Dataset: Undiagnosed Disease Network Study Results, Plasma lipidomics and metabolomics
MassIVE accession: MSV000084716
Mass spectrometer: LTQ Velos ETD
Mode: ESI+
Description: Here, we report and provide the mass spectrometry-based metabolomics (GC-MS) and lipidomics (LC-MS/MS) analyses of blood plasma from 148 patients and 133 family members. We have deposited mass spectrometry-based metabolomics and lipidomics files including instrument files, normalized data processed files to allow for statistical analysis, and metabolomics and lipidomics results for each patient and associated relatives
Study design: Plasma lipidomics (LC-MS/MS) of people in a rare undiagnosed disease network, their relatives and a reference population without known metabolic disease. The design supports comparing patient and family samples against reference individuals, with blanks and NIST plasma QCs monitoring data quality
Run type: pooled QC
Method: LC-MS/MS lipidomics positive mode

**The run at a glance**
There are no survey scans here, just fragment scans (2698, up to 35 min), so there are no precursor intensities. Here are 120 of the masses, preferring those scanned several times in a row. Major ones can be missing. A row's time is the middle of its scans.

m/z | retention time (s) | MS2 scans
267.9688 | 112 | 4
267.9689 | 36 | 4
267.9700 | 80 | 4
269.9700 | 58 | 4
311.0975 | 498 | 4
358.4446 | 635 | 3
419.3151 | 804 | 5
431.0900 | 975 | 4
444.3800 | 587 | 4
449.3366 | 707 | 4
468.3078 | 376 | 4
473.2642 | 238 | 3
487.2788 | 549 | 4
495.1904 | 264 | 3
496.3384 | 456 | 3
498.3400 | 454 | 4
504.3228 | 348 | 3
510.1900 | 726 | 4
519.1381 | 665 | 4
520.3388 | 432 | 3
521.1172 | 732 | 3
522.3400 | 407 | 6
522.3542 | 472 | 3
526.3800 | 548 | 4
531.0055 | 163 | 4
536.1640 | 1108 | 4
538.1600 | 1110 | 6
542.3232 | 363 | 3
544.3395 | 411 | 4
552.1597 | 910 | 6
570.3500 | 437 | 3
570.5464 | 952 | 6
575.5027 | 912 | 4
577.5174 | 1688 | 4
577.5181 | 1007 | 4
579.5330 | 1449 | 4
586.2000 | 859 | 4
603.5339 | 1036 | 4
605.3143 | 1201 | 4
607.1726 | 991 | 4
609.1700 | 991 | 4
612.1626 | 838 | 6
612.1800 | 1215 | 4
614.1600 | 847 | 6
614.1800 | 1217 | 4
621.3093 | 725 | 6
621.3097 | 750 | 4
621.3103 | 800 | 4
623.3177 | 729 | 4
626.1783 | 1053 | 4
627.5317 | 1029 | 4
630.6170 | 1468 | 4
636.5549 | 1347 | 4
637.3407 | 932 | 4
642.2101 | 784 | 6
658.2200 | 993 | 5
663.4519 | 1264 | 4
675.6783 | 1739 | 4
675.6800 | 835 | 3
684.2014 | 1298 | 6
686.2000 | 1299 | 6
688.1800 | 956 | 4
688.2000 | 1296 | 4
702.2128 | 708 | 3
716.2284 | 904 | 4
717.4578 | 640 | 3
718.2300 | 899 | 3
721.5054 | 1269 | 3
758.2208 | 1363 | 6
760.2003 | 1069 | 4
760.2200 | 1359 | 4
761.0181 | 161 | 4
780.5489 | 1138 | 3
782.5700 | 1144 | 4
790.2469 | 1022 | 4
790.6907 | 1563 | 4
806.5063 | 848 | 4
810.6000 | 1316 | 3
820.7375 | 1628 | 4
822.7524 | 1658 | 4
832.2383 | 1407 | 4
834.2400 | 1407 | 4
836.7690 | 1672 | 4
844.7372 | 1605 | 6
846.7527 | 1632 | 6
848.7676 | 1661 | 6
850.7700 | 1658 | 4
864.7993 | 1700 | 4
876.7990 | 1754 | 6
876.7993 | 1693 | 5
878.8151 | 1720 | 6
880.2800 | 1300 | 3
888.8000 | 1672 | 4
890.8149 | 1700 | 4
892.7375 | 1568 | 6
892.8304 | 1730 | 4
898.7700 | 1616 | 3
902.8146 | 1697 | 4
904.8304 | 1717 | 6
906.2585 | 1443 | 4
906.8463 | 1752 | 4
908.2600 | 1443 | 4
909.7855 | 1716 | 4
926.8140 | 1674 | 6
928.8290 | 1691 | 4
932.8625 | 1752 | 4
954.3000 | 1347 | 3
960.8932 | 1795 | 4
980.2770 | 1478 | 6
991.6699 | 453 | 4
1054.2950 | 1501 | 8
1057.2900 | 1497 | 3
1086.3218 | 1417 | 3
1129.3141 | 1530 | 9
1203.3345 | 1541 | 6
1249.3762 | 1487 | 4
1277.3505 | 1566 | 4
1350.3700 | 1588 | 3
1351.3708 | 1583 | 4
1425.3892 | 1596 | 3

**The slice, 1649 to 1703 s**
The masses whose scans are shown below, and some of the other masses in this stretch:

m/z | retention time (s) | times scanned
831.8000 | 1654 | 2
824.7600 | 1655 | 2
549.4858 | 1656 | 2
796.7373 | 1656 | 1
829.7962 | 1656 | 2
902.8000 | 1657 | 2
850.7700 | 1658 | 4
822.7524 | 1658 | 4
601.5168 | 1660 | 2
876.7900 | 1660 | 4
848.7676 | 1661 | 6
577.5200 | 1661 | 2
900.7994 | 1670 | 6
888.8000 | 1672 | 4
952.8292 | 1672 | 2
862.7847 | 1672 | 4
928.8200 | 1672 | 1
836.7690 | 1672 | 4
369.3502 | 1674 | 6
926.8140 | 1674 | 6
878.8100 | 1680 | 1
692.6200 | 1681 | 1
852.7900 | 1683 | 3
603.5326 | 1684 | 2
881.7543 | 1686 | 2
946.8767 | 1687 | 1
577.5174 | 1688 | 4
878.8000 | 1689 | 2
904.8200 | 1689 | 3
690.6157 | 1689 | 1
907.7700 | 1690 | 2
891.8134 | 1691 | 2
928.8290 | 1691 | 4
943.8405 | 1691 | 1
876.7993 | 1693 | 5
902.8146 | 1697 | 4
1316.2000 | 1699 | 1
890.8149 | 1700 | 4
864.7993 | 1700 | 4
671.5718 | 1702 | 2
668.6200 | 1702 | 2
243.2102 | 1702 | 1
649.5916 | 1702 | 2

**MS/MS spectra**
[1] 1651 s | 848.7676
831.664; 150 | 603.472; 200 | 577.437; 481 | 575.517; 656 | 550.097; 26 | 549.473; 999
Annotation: Ion formula probably C53H102NO6+.

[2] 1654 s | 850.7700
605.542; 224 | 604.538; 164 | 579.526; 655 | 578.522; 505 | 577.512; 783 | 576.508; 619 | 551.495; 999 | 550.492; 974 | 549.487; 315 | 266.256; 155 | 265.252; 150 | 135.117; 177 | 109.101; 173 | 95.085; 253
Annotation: Low-mass fragments fit 135.117 C10H15+, 109.101 C8H13+, 95.085 C7H11+. No formula scored well. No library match.

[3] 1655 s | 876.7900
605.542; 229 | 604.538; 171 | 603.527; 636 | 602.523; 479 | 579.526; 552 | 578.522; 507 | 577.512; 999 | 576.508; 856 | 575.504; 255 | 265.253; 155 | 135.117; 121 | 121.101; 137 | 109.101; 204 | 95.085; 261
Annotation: Ion formula probably C55H104NO6+. The selected precursor is its M+2 isotope peak.

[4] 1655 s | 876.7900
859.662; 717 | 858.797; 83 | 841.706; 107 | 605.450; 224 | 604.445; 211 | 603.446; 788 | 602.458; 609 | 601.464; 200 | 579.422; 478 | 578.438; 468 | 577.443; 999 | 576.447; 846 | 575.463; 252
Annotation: Ion formula probably C55H104NO6+. The selected precursor is its M+2 isotope peak.

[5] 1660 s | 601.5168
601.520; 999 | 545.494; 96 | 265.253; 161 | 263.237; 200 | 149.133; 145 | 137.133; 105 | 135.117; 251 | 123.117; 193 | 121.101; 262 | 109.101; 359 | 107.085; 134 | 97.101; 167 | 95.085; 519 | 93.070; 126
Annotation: C39H69O4+; most likely C39H70O5 as [M+H-H2O]+. No structure assigned.
Peak assignments:
  601.520 C39H69O4+ (precursor)
  545.494 C36H65O3+ (C3H4O lost)
  265.253 C18H33O+
  263.237 C18H31O+
  149.133 C11H17+
  137.133 C10H17+
  135.117 C10H15+
  123.117 C9H15+
  121.101 C9H13+
  109.101 C8H13+
  107.085 C8H11+
  97.101 C7H13+
  95.085 C7H11+
  93.070 C7H9+

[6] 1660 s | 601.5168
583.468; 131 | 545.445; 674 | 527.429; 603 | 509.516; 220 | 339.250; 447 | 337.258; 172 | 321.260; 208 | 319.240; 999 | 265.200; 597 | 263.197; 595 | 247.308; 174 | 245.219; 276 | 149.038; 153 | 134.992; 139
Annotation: Ion formula probably C39H69O4+. This scan alone may not settle the call. Some main peaks are unassigned, so the spectrum may be mixed.

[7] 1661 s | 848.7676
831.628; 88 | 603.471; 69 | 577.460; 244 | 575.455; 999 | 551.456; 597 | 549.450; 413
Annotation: Ion formula probably C53H102NO6+. Some main peaks are unassigned, so the spectrum may be mixed.

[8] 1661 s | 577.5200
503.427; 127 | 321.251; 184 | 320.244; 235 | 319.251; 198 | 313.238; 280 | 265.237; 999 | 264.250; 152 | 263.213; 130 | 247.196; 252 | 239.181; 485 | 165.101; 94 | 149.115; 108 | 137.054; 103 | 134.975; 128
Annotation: Ion formula C37H69O4+; adduct and structure open. This scan alone may not settle the call. Some main peaks are unassigned, so the spectrum may be mixed.

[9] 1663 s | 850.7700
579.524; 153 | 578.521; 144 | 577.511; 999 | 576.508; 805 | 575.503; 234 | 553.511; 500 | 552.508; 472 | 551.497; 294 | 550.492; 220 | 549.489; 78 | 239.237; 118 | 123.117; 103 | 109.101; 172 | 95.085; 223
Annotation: Low-mass fragments fit 123.117 C9H15+, 109.101 C8H13+, 95.085 C7H11+. No formula scored well. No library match.

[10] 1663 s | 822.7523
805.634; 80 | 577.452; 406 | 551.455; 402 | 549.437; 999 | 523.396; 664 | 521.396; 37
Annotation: Ion formula probably C51H100NO6+. Some main peaks are unassigned, so the spectrum may be mixed.

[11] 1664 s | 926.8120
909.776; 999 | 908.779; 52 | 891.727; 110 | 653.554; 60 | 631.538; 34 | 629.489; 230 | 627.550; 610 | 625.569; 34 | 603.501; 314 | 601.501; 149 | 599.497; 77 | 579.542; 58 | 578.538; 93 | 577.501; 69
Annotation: Ion formula probably C59H108NO6+. This scan alone may not settle the call.

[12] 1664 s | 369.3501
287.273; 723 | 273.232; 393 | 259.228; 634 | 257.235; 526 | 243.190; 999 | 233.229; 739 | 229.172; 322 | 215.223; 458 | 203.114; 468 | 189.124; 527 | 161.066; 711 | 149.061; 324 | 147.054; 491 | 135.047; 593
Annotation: Ion formula C27H45+; adduct and structure open. This scan alone may not settle the call. Some main peaks are unassigned, so the spectrum may be mixed.

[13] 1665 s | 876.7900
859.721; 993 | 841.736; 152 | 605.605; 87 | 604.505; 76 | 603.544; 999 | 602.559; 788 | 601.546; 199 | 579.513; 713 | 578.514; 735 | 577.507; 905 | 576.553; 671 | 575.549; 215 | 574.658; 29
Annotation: Ion formula probably C55H104NO6+. The selected precursor is its M+2 isotope peak.

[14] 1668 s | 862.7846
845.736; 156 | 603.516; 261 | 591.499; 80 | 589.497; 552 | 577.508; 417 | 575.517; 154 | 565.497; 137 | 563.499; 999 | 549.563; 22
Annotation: Ion formula C54H104NO6+; adduct and structure open.

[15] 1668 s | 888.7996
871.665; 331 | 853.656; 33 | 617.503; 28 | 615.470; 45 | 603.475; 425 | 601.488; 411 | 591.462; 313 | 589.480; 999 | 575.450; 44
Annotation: C56H106NO6+; most likely C56H102O6 as [M+NH4]+. No structure assigned.
Peak assignments:
  591.462 C36H63O6+
  589.480 C37H65O5+

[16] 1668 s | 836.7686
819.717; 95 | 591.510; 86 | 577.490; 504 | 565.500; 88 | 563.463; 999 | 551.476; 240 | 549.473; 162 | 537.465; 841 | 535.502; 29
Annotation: Ion formula probably C52H102NO6+. Some main peaks are unassigned, so the spectrum may be mixed.

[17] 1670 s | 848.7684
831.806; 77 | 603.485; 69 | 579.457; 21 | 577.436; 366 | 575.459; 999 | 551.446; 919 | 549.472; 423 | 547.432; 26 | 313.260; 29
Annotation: Ion formula probably C53H102NO6+. This scan alone may not settle the call. Some main peaks are unassigned, so the spectrum may be mixed.

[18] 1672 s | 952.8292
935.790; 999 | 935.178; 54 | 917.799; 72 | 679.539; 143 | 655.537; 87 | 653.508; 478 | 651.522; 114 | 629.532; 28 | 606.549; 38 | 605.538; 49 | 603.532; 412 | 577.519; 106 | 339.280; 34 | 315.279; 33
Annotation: Ion formula C61H110NO6+; adduct and structure open. This scan alone may not settle the call.

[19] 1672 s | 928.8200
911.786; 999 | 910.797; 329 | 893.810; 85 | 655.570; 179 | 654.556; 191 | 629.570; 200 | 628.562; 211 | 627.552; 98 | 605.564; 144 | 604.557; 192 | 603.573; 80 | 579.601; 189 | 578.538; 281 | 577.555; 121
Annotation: Ion formula C59H108NO6+; adduct and structure open. The selected precursor is its M+2 isotope peak.

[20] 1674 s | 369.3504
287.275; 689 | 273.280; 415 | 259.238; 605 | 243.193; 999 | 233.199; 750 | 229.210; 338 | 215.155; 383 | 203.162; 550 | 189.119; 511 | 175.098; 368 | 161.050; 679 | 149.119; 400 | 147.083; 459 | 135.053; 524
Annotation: Ion formula probably C27H45+. This scan alone may not settle the call. Some main peaks are unassigned, so the spectrum may be mixed.

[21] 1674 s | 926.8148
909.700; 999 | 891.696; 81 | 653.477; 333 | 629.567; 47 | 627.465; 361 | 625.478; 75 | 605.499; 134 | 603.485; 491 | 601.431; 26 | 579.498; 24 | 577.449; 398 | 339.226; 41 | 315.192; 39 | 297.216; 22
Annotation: Ion formula probably C59H108NO6+. Some main peaks are unassigned, so the spectrum may be mixed.

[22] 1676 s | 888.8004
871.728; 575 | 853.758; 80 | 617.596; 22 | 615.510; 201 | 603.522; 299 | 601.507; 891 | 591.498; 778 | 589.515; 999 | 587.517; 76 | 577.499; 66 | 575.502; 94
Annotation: Ion formula C56H106NO6+; adduct and structure open.
Peak assignments:
  603.522 C38H69NO4+•
  601.507 C38H67NO4+•
  591.498 C37H67O5+
  575.502 C37H67O4+

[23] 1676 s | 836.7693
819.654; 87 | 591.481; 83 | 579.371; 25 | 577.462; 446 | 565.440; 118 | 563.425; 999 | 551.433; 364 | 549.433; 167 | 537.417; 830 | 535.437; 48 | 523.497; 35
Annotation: Ion formula probably C52H102NO6+. This scan alone may not settle the call. Some main peaks are unassigned, so the spectrum may be mixed.

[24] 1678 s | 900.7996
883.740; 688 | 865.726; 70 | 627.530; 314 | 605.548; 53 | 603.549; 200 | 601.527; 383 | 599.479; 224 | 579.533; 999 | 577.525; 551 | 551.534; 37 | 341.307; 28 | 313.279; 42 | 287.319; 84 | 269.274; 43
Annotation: Ion formula C57H106NO6+; adduct and structure open.

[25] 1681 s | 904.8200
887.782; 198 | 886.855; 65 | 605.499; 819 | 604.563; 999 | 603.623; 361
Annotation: Ion formula probably C57H108NO6+. The selected precursor is its M+2 isotope peak.

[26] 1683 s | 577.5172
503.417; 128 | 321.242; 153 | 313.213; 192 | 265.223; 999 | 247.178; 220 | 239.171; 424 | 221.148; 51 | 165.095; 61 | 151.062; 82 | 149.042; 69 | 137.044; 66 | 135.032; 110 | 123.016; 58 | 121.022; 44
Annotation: Ion formula probably C37H69O4+. This scan alone may not settle the call. Some main peaks are unassigned, so the spectrum may be mixed.

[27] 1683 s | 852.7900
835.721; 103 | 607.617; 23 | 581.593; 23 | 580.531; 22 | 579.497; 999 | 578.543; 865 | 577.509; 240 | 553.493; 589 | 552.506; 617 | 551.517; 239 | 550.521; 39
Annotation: Ion formula probably C53H104NO6+. The selected precursor is its M+2 isotope peak.

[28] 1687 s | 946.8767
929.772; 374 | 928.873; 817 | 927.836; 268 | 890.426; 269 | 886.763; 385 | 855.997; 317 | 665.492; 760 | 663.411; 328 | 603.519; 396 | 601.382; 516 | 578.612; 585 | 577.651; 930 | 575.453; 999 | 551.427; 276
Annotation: Ion formula probably C60H116NO6+.

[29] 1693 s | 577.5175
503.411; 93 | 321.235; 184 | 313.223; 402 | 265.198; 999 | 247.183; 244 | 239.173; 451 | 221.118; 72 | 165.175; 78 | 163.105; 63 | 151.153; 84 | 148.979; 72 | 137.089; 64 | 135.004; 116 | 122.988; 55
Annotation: Ion formula C37H69O4+; adduct and structure open. This scan alone may not settle the call. Some main peaks are unassigned, so the spectrum may be mixed.

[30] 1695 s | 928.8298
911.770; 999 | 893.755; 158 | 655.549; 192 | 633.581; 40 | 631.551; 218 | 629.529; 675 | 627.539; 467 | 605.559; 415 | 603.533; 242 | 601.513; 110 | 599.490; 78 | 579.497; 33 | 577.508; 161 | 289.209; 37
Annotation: Ion formula C59H110NO6+; adduct and structure open. This scan alone may not settle the call. Some main peaks are unassigned, so the spectrum may be mixed.

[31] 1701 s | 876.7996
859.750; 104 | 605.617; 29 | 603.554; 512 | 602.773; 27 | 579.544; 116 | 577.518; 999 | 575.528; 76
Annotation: C55H106NO6+; most likely C55H102O6 as [M+NH4]+. No structure assigned. Class: Glycerolipids.
Peak assignments:
  603.554 C36H75O6+
  577.518 C37H69O4+

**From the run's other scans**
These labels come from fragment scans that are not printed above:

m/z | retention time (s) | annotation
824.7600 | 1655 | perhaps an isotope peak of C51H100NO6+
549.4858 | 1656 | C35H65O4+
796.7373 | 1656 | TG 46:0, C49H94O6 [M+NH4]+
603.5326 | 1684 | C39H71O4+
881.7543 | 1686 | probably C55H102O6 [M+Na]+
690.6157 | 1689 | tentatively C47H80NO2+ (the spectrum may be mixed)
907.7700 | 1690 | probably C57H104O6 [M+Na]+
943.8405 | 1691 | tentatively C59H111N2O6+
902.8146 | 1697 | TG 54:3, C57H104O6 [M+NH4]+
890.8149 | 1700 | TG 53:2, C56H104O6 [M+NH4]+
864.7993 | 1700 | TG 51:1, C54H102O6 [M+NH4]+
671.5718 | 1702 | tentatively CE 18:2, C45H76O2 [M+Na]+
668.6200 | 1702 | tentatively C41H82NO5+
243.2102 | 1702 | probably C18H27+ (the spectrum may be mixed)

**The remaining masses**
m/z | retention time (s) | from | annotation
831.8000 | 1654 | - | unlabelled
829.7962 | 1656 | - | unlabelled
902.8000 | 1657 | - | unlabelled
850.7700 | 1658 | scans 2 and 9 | unlabelled
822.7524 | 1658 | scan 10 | tentatively C51H100NO6+ (the spectrum may be mixed)
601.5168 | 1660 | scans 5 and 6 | probably C39H70O5 [M+H-H2O]+
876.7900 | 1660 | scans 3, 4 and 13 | perhaps an isotope peak of C55H104NO6+
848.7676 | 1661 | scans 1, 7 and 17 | tentatively C53H102NO6+
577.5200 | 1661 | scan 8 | probably C37H69O4+ (the spectrum may be mixed)
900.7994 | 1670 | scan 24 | probably C57H106NO6+
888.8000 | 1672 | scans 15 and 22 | probably C56H102O6 [M+NH4]+
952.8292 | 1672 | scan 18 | probably C61H110NO6+
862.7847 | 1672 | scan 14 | probably C54H104NO6+
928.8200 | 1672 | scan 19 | perhaps an isotope peak of C59H108NO6+
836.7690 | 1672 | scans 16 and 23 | tentatively C52H102NO6+ (the spectrum may be mixed)
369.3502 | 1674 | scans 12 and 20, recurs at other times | probably C27H45+ (the spectrum may be mixed) (perhaps background, or a peak's tail)
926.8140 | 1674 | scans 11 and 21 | tentatively C59H108NO6+
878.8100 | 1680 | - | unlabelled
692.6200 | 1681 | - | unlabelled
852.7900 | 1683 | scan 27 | perhaps an isotope peak of C53H104NO6+
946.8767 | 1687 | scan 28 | tentatively C60H116NO6+
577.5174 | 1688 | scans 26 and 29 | tentatively C37H69O4+ (the spectrum may be mixed)
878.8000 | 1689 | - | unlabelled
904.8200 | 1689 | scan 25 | perhaps an isotope peak of C57H108NO6+
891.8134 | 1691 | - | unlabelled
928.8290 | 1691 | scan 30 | probably C59H110NO6+ (the spectrum may be mixed)
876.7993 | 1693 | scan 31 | probably C55H102O6 [M+NH4]+
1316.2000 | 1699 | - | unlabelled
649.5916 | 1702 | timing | probably [M+H]+ of the molecule that gives 671.5718 (tentatively CE 18:2)

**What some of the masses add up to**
- At 1702 s, 2 masses probably come from one molecule, tentatively CE 18:2 (C45H76O2): 671.5718 [M+Na]+ and 649.5916 [M+H]+.